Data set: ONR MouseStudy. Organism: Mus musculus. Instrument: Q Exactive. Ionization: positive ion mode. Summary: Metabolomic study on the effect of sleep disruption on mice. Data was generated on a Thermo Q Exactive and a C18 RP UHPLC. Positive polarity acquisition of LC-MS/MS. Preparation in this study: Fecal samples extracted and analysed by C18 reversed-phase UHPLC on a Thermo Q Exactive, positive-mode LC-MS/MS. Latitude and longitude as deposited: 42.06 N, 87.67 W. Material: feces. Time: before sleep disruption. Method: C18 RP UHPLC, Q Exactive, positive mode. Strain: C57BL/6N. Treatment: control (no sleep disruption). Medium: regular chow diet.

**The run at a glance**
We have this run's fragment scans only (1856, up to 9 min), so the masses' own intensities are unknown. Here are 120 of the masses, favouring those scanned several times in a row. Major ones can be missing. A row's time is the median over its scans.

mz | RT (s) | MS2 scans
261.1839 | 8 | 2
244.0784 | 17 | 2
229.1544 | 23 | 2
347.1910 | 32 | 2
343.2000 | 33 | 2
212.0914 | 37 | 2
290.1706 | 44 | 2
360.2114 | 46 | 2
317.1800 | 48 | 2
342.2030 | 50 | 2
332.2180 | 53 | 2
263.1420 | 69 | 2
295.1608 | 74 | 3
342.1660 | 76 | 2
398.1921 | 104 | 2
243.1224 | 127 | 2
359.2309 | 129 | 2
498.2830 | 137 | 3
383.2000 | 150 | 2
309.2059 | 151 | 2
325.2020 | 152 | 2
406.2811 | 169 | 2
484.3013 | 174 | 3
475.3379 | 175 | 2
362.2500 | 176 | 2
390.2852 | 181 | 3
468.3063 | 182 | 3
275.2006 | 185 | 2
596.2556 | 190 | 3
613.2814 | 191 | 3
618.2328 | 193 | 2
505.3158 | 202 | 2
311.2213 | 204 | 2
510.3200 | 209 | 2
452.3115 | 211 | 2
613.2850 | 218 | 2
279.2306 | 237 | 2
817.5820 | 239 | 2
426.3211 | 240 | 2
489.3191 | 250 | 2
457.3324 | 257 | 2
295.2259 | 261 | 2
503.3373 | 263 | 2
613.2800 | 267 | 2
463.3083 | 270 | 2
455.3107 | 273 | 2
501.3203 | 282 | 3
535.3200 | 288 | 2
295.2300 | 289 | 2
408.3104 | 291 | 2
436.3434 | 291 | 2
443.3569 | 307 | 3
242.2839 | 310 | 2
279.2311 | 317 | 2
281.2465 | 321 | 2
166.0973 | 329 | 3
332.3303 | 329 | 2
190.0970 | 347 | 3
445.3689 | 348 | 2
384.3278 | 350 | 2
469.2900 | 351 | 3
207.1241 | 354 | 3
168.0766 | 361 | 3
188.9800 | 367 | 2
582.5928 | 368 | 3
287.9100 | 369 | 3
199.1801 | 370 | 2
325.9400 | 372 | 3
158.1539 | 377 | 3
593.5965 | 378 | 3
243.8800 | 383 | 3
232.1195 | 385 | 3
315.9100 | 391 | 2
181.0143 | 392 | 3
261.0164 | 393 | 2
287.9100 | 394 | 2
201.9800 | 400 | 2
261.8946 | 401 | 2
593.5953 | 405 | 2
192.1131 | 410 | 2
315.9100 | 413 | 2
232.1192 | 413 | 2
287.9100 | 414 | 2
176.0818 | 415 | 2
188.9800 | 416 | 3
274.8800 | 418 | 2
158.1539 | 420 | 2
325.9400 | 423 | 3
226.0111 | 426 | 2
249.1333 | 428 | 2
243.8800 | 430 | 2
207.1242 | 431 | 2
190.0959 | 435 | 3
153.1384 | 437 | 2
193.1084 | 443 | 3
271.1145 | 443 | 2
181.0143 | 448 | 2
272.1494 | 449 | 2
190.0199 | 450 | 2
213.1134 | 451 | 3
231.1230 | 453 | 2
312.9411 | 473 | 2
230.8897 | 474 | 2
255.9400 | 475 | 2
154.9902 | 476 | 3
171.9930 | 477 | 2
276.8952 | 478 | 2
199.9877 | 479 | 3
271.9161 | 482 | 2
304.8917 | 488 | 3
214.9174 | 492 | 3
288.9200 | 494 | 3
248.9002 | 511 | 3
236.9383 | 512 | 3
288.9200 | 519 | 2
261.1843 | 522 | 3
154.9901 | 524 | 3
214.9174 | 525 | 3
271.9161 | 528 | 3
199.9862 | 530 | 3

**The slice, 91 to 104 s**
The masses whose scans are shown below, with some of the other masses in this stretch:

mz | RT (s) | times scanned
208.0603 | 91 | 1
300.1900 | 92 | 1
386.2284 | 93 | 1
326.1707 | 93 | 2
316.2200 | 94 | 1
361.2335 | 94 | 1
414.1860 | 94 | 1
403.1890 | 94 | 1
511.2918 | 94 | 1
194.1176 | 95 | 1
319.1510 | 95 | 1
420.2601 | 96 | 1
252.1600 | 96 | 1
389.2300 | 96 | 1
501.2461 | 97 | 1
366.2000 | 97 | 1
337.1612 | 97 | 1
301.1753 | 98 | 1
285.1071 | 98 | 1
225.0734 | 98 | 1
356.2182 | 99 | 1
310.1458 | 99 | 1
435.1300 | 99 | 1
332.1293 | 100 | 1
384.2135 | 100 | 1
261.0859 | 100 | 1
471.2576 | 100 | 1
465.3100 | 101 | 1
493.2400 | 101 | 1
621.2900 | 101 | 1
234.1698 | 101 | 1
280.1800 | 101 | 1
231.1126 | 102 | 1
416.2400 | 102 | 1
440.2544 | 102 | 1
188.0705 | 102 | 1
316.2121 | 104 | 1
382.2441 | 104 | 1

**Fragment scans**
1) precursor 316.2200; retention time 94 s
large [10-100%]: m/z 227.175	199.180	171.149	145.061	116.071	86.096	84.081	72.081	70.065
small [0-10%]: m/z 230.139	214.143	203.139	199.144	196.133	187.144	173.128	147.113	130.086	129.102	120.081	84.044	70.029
Low-mass fragments fit 147.113 C6H15N2O2+, 116.071 C5H10NO2+, 86.096 C5H12N+, 84.081 C5H10N+, 72.081 C4H10N+, 70.065 C4H8N+. Often a marker: 86.096 (leucine or isoleucine immonium), 84.081 (lysine or pipecolate immonium); isomers are possible.

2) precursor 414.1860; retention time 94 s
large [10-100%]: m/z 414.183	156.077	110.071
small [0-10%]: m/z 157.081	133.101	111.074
Formula candidates: C18H28N3O8+, score 0.25.

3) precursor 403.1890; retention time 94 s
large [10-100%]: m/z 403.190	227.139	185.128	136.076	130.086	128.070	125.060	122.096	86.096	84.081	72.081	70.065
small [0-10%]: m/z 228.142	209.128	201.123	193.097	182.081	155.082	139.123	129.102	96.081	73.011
Low-mass fragments fit 139.123 C8H15N2+, 122.096 C8H12N+, 96.081 C6H10N+, 86.096 C5H12N+, 84.081 C5H10N+, 72.081 C4H10N+, 70.065 C4H8N+. Often a marker: 86.096 (leucine or isoleucine immonium), 84.081 (lysine or pipecolate immonium), 70.065 (proline immonium); isomers are possible. Formula candidates: C18H31N2O6S+, score 0.17.

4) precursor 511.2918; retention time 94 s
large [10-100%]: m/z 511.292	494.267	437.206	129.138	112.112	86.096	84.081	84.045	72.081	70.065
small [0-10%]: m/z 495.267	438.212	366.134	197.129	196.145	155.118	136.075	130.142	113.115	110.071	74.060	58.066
Best ion formula, uncertain: C28H39N4O5+. Confidence 0.66.
Peaks:
  58.066 = C3H8N+
  70.065 = C4H8N+
  72.081 = C4H10N+
  74.060 = C3H8NO+
  84.045 = C4H6NO+
  84.081 = C5H10N+
  86.096 = C5H12N+
  110.071 = C5H8N3+
  112.112 = C7H14N+
  129.138 = C7H17N2+
  136.075 = C8H10NO+
  155.118 = C8H15N2O+
  196.145 = C10H18N3O+
  197.129 = C10H17N2O2+
  366.134 = C21H20NO5+ loss of C7H19N3
  437.206 = C25H29N2O5+ loss of C3H10N2
  494.267 = C28H36N3O5+ loss of NH3
  511.292 = C28H39N4O5+ (precursor)

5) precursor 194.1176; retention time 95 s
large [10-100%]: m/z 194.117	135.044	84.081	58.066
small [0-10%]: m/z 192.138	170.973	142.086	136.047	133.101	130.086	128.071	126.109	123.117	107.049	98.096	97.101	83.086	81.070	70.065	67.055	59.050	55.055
Likely formula C11H15NO2 ([M+H]+, ion C11H16NO2+). Confidence 0.82.
Peaks:
  55.055 = C4H7+ loss of C7H9NO2
  58.066 = C3H8N+ loss of C8H8O2
  59.050 = C3H7O+ loss of C8H9NO
  67.055 = C5H7+ loss of C6H9NO2
  70.065 = C4H8N+ loss of C7H8O2
  81.070 = C6H9+ loss of C5H7NO2
  83.086 = C6H11+ loss of C5H5NO2
  84.081 = C5H10N+ loss of C6H6O2
  97.101 = C7H13+ loss of C4H3NO2
  98.096 = C6H12N+ loss of C5H4O2
  107.049 = C7H7O+ loss of C4H9NO
  123.117 = C9H15+ loss of C2HNO2
  128.071 = C6H10NO2+ loss of C5H6
  130.086 = C6H12NO2+ loss of C5H4
  133.101 = C10H13+ loss of CH3NO2
  135.044 = C8H7O2+ loss of C3H9N
  142.086 = C7H12NO2+ loss of C4H4
  194.117 = C11H16NO2+ (precursor)

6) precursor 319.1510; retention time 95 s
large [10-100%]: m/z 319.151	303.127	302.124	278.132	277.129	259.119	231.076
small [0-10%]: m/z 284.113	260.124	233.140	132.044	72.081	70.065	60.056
Best ion formula, uncertain: C14H19N6O3+. Confidence 0.77.
Peaks:
  231.076 = C12H11N2O3+ loss of C2H8N4
  233.140 = C12H17N4O+ loss of C2H2N2O2
  259.119 = C13H15N4O2+ loss of CH4N2O
  277.129 = C13H17N4O3+ loss of CH2N2
  284.113 = C14H14N5O2+ loss of H2O + NH3
  302.124 = C14H16N5O3+ loss of NH3
  319.151 = C14H19N6O3+ (precursor)

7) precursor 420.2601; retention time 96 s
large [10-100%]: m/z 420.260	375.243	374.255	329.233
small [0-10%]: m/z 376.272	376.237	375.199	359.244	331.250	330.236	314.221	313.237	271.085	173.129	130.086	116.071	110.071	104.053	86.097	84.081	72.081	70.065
Mass differences fit CH2O2 to 374.255. Low-mass fragments fit 116.071 C5H10NO2+, 86.097 C5H12N+, 84.081 C5H10N+, 72.081 C4H10N+, 70.065 C4H8N+. Often a marker: 84.081 (lysine or pipecolate immonium); isomers are possible.

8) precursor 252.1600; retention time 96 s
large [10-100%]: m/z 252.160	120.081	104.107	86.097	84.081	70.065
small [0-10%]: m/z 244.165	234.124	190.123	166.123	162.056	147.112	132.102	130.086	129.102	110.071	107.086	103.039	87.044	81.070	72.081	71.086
Best ion formula, uncertain: C14H22NO3+. Confidence 0.55.
Peaks:
  70.065 = C4H8N+ loss of C10H14O3
  71.086 = C5H11+ loss of C9H11NO3
  72.081 = C4H10N+ loss of C10H12O3
  81.070 = C6H9+ loss of C8H13NO3
  84.081 = C5H10N+ loss of C9H12O3
  86.097 = C5H12N+ loss of C9H10O3
  87.044 = C4H7O2+ loss of C10H15NO
  103.039 = C4H7O3+ loss of C10H15N
  104.107 = C5H14NO+ loss of C9H8O2
  107.086 = C8H11+ loss of C6H11NO3
  120.081 = C8H10N+ loss of C6H12O3
  130.086 = C6H12NO2+ loss of C8H10O
  132.102 = C6H14NO2+ loss of C8H8O
  166.123 = C10H16NO+ loss of C4H6O2
  190.123 = C12H16NO+ loss of C2H6O2
  234.124 = C14H18O3+•
  252.160 = C14H22NO3+ (precursor)

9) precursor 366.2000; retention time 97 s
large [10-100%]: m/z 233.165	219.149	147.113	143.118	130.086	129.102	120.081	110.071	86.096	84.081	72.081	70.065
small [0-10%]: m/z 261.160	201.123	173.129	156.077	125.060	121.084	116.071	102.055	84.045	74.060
Tentatively Ser-Leu-Phe, CC(C)CC(NC(=O)C(N)CO)C(=O)NC(Cc1ccccc1)C(=O)O or a related isomer (C18H27N3O5, [M+H]+). Confidence 0.52. Likely class: Polypeptides.
Peaks:
  70.065 = C4H8N+
  72.081 = C4H10N+
  74.060 = C3H8NO+
  84.045 = C4H6NO+
  84.081 = C5H10N+
  86.096 = C5H12N+
  102.055 = C4H8NO2+
  110.071 = C5H8N3+
  116.071 = C5H10NO2+
  120.081 = C8H10N+
  125.060 = C7H9O2+
  129.102 = C6H13N2O+
  130.086 = C6H12NO2+
  143.118 = C7H15N2O+
  147.113 = C6H15N2O2+
  156.077 = C6H10N3O2+
  173.129 = C8H17N2O2+ loss of C10H11NO3
  201.123 = C9H17N2O3+ loss of C9H11NO2
  219.149 = C13H19N2O+ loss of C5H9NO4
  233.165 = C14H21N2O+ loss of C4H7NO4
  261.160 = C15H21N2O2+ loss of C3H7NO3

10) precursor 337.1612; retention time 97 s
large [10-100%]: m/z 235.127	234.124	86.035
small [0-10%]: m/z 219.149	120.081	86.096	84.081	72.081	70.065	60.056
Best ion formula, uncertain: C14H21N6O4+. Another ion of the same compound would help confirm this. Confidence 0.73.
Peaks:
  70.065 = C4H8N+
  72.081 = C4H10N+
  84.081 = C5H10N+
  86.096 = C5H12N+
  120.081 = C8H10N+
  234.124 = C12H16N3O2+ loss of C2H5N3O2

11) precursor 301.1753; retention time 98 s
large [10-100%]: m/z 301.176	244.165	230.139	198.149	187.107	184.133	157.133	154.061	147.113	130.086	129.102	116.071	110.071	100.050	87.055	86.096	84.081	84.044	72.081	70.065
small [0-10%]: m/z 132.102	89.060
Likely formula C14H24N2O5 ([M+H]+, ion C14H25N2O5+). Confidence 0.91.
Peaks:
  70.065 = C4H8N+
  72.081 = C4H10N+
  84.044 = C4H6NO+
  84.081 = C5H10N+
  86.096 = C5H12N+
  87.055 = C3H7N2O+
  89.060 = C4H9O2+
  116.071 = C5H10NO2+ loss of C9H15NO3
  129.102 = C6H13N2O+ loss of C8H12O4
  130.086 = C6H12NO2+ loss of C8H13NO3
  132.102 = C6H14NO2+ loss of C8H11NO3
  147.113 = C6H15N2O2+ loss of C8H10O3
  157.133 = C8H17N2O+ loss of C6H8O4
  184.133 = C10H18NO2+ loss of C4H7NO3
  187.107 = C8H15N2O3+ loss of C6H10O2
  198.149 = C11H20NO2+ loss of C3H5NO3
  230.139 = C11H20NO4+ loss of C3H5NO
  301.176 = C14H25N2O5+ (precursor)

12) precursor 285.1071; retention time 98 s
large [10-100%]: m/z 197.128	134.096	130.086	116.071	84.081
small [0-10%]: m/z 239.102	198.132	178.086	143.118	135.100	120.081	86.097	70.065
Formula candidates: C12H17N2O6+, score 0.86. Top candidate: [M+H]+ of C12H16N2O6. Assuming C12H17N2O6+: assigned ions: 239.102 C11H15N2O4+, 197.128 C10H17N2O2+, 178.086 C10H12NO2+, 134.096 C9H12N+, 130.086 C6H12NO2+, 116.071 C5H10NO2+, 86.097 C5H12N+, 84.081 C5H10N+, 70.065 C4H8N+.

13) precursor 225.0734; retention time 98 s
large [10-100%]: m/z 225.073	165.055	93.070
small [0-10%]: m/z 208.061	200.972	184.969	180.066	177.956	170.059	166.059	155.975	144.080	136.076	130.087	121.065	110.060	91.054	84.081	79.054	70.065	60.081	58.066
Low-mass fragments fit 93.070 C7H9+, 79.054 C6H7+, 70.065 C4H8N+, 60.081 C3H10N+, 58.066 C3H8N+. Often a marker: 70.065 (proline immonium); isomers are possible.

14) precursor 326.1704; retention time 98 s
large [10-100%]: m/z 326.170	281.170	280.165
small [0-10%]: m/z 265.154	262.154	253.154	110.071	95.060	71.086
Likely formula C15H23N3O5 ([M+H]+, ion C15H24N3O5+). Confidence 0.82. Likely class: Carboxylic acids and derivatives.
Peaks:
  110.071 = C5H8N3+
  253.154 = C13H21N2O3+ loss of C2H3NO2
  262.154 = C14H20N3O2+ loss of CH2O2 + H2O
  265.154 = C14H21N2O3+ loss of CH3NO2
  280.165 = C14H22N3O3+ loss of CH2O2
  326.170 = C15H24N3O5+ (precursor)
Ranked candidates for C15H23N3O5 [M+H]+:
  O=C(O)CCCCCCCC(=O)NC(Cc1cnc[nH]1)C(=O)O (in silico) 20%
  something else 80%

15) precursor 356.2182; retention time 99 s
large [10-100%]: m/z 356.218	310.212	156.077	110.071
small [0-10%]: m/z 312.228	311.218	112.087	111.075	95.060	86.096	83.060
Likely formula C17H29N3O5 ([M+H]+, ion C17H30N3O5+). Confidence 0.86. Likely class: Carboxylic acids and derivatives.
Peaks:
  86.096 = C5H12N+
  95.060 = C5H7N2+
  110.071 = C5H8N3+
  112.087 = C5H10N3+
  156.077 = C6H10N3O2+
  310.212 = C16H28N3O3+ loss of CH2O2
  312.228 = C16H30N3O3+ loss of CO2
  356.218 = C17H30N3O5+ (precursor)

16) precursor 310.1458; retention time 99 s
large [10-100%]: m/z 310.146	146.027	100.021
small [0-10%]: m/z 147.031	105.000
Formula candidates: C16H24NO3S+, score 0.89. Top candidate: [M+H]+ of C16H23NO3S. Assuming C16H24NO3S+: peaks explained: 146.027 C5H8NO2S+, 105.000 C3H5O2S+, 100.021 C4H6NS+.

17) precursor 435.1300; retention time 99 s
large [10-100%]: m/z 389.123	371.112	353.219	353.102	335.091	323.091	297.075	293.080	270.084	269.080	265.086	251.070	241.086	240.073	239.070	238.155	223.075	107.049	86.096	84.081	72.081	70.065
Mass differences fit CH2O2 to 389.123, CH2O2 + H2O to 371.112. Low-mass fragments fit 86.096 C5H12N+, 84.081 C5H10N+, 72.081 C4H10N+, 70.065 C4H8N+. Often a marker: 86.096 (leucine or isoleucine immonium), 84.081 (lysine or pipecolate immonium), 70.065 (proline immonium); isomers are possible. Formula candidates: C22H19N4O6+, score 0.16.

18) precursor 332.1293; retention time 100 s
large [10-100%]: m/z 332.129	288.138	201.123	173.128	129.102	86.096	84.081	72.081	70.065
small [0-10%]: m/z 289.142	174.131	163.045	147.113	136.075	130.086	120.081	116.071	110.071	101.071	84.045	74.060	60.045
Mass differences fit CO2 to 288.138. Low-mass fragments fit 120.081 C8H10N+, 116.071 C5H10NO2+, 101.071 C4H9N2O+, 86.096 C5H12N+, 84.081 C5H10N+, 84.045 C4H6NO+, 74.060 C3H8NO+, 72.081 C4H10N+, 70.065 C4H8N+, 60.045 C2H6NO+. Often a marker: 120.081 (phenylalanine immonium), 86.096 (leucine or isoleucine immonium), 84.081 (lysine or pipecolate immonium); isomers are possible.

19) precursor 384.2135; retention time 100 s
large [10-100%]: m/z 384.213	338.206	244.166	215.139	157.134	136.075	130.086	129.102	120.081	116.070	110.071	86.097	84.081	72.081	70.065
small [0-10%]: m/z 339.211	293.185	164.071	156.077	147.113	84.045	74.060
Likely formula C18H29N3O6 ([M+H]+, ion C18H30N3O6+). Confidence 0.73.
Peaks:
  70.065 = C4H8N+
  72.081 = C4H10N+
  74.060 = C3H8NO+
  84.045 = C4H6NO+
  84.081 = C5H10N+
  86.097 = C5H12N+
  110.071 = C5H8N3+
  116.070 = C5H10NO2+
  120.081 = C8H10N+
  129.102 = C6H13N2O+
  130.086 = C6H12NO2+
  136.075 = C8H10NO+
  147.113 = C6H15N2O2+
  156.077 = C6H10N3O2+
  157.134 = C8H17N2O+
  164.071 = C9H10NO2+
  215.139 = C10H19N2O3+ loss of C8H11NO3
  244.166 = C11H22N3O3+ loss of C7H8O3
  293.185 = C16H25N2O3+ loss of C2H5NO3
  338.206 = C17H28N3O4+ loss of CH2O2
  384.213 = C18H30N3O6+ (precursor)
Ranked candidates for C18H29N3O6 [M+H]+:
  CCCNC(=O)C1OC1C(=O)NC(C(=O)N1CCCC1C(=O)O)C(C)CC 19%
  something else 81%

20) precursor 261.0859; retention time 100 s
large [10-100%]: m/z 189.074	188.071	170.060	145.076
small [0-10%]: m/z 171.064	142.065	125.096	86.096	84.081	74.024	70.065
[M+H]+ of C13H12N2O4, probably O=C(O)C1Cc2c([nH]c3ccccc23)C(C(=O)O)N1. Confidence 0.71.
Peaks:
  74.024 = C2H4NO2+ loss of C11H9NO2
  142.065 = C10H8N+ loss of C3H5NO4
  145.076 = C9H9N2+ loss of C4H4O4
  170.060 = C11H8NO+ loss of C2H5NO3
  188.071 = C11H10NO2+ loss of C2H3NO2
Ranked candidates for C13H12N2O4 [M+H]+:
  O=C(O)C1Cc2c([nH]c3ccccc23)C(C(=O)O)N1 71%
  something else 29%

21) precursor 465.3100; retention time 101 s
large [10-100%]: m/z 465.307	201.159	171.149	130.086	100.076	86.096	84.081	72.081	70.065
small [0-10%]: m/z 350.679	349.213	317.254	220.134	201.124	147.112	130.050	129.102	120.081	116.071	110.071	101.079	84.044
Likely formula C24H40N4O5 ([M+H]+, ion C24H41N4O5+). Confidence 0.75.
Peaks:
  70.065 = C4H8N+
  72.081 = C4H10N+
  84.044 = C4H6NO+
  84.081 = C5H10N+
  86.096 = C5H12N+
  100.076 = C5H10NO+
  110.071 = C5H8N3+
  116.071 = C5H10NO2+
  120.081 = C8H10N+
  129.102 = C6H13N2O+
  130.050 = C5H8NO3+
  130.086 = C6H12NO2+
  147.112 = C6H15N2O2+
  171.149 = C9H19N2O+
  201.124 = C9H17N2O3+
  201.159 = C10H21N2O2+
  220.134 = C13H18NO2+
  317.254 = C15H33N4O3+ loss of C9H8O2
  349.213 = C19H29N2O4+ loss of C5H12N2O
  465.307 = C24H41N4O5+ (precursor)
Ranked candidates for C24H40N4O5 [M+H]+:
  CC(=O)NCCCNCCCCN(CCCNC(=O)C(C)O)C(=O)CCc1ccc(O)cc1 (in silico) 11%
  something else 89%

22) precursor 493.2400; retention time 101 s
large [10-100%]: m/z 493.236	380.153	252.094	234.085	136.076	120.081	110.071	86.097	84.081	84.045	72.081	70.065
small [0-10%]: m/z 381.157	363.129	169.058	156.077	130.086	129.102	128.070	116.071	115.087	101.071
Best ion formula, uncertain: C20H34N6NaO7+. Confidence 0.66.
Peaks:
  70.065 = C4H8N+
  72.081 = C4H10N+
  84.045 = C4H6NO+
  84.081 = C5H10N+
  86.097 = C5H12N+
  101.071 = C4H9N2O+
  110.071 = C5H8N3+
  115.087 = C5H11N2O+
  116.071 = C5H10NO2+
  120.081 = C8H10N+
  128.070 = C6H10NO2+
  129.102 = C6H13N2O+
  130.086 = C6H12NO2+
  136.076 = C8H10NO+
  156.077 = C6H10N3O2+
  169.058 = C5H10N2NaO3+
  363.129 = C14H20N4NaO6+ loss of C6H14N2O
  380.153 = C14H23N5NaO6+ loss of C6H11NO
  493.236 = C20H34N6NaO7+ (precursor)

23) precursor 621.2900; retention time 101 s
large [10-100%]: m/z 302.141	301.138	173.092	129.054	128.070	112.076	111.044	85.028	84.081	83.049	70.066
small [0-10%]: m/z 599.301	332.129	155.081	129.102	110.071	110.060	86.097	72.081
Low-mass fragments fit 85.028 C4H5O2+, 84.081 C5H10N+, 70.066 C4H8N+.

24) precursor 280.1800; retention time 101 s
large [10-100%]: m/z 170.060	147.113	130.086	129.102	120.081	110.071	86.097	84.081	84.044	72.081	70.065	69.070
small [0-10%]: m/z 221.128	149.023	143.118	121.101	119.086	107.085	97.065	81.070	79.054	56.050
Low-mass fragments fit 147.113 C6H15N2O2+, 120.081 C8H10N+, 86.097 C5H12N+, 84.081 C5H10N+, 81.070 C6H9+, 79.054 C6H7+, 72.081 C4H10N+, 70.065 C4H8N+, 69.070 C5H9+, 56.050 C3H6N+. Often a marker: 120.081 (phenylalanine immonium), 86.097 (leucine or isoleucine immonium), 84.081 (lysine or pipecolate immonium); isomers are possible.

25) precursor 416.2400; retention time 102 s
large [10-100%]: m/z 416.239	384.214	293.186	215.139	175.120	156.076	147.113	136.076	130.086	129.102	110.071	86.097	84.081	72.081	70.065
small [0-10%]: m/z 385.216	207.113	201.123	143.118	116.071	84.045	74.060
Mass differences fit CH4O to 384.214. Low-mass fragments fit 116.071 C5H10NO2+, 86.097 C5H12N+, 84.081 C5H10N+, 84.045 C4H6NO+, 74.060 C3H8NO+, 72.081 C4H10N+, 70.065 C4H8N+. Often a marker: 86.097 (leucine or isoleucine immonium), 84.081 (lysine or pipecolate immonium), 70.065 (proline immonium); isomers are possible. Formula candidates: C19H34N3O7+, score 0.10.

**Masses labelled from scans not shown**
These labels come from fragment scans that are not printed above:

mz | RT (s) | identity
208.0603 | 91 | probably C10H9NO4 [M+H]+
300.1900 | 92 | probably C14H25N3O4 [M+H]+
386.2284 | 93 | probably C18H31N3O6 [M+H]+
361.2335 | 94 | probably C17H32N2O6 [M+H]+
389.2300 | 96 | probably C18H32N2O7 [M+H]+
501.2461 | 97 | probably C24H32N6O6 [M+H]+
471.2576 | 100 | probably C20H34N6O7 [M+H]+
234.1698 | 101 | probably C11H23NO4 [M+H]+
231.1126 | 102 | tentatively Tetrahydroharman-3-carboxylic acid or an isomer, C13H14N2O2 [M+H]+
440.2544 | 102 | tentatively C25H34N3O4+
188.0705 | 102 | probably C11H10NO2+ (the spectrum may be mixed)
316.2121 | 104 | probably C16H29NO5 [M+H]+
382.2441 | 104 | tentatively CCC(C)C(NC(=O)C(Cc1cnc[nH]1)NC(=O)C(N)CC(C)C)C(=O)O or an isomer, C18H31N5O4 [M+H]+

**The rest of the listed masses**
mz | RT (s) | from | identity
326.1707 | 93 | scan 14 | probably C15H23N3O5 [M+H]+
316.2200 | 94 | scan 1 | not assigned
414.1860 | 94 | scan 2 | not assigned
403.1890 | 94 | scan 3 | not assigned
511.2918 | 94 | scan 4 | tentatively C28H39N4O5+
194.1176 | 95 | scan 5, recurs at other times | probably C11H15NO2 [M+H]+ (perhaps background, or a peak's tail)
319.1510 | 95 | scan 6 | tentatively C14H19N6O3+
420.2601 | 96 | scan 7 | not assigned
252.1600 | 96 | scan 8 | tentatively C14H22NO3+
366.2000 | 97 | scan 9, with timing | tentatively Ser-Leu-Phe or an isomer, C18H27N3O5 [M+H]+, though it may just be [M+H-H2O]+ of the molecule that gives 384.2135 (C18H29N3O6)
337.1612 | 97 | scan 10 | tentatively C14H21N6O4+
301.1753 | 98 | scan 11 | probably C14H24N2O5 [M+H]+
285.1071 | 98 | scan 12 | not assigned
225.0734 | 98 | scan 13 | not assigned
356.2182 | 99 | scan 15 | probably C17H29N3O5 [M+H]+
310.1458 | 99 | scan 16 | not assigned
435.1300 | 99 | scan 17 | not assigned
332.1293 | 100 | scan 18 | not assigned
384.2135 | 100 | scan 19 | probably C18H29N3O6 [M+H]+
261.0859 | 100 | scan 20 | likely O=C(O)C1Cc2c([nH]c3ccccc23)C(C(=O)O)N1, C13H12N2O4 [M+H]+
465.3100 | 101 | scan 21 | probably C24H40N4O5 [M+H]+
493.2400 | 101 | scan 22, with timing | probably [M+Na]+ of the molecule that gives 471.2576 (C20H34N6O7)
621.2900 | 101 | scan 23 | not assigned
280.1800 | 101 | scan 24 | not assigned
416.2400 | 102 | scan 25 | not assigned

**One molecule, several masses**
- At 100 s, 2 masses probably come from one molecule, C20H34N6O7: 471.2576 [M+H]+ and 493.2400 [M+Na]+.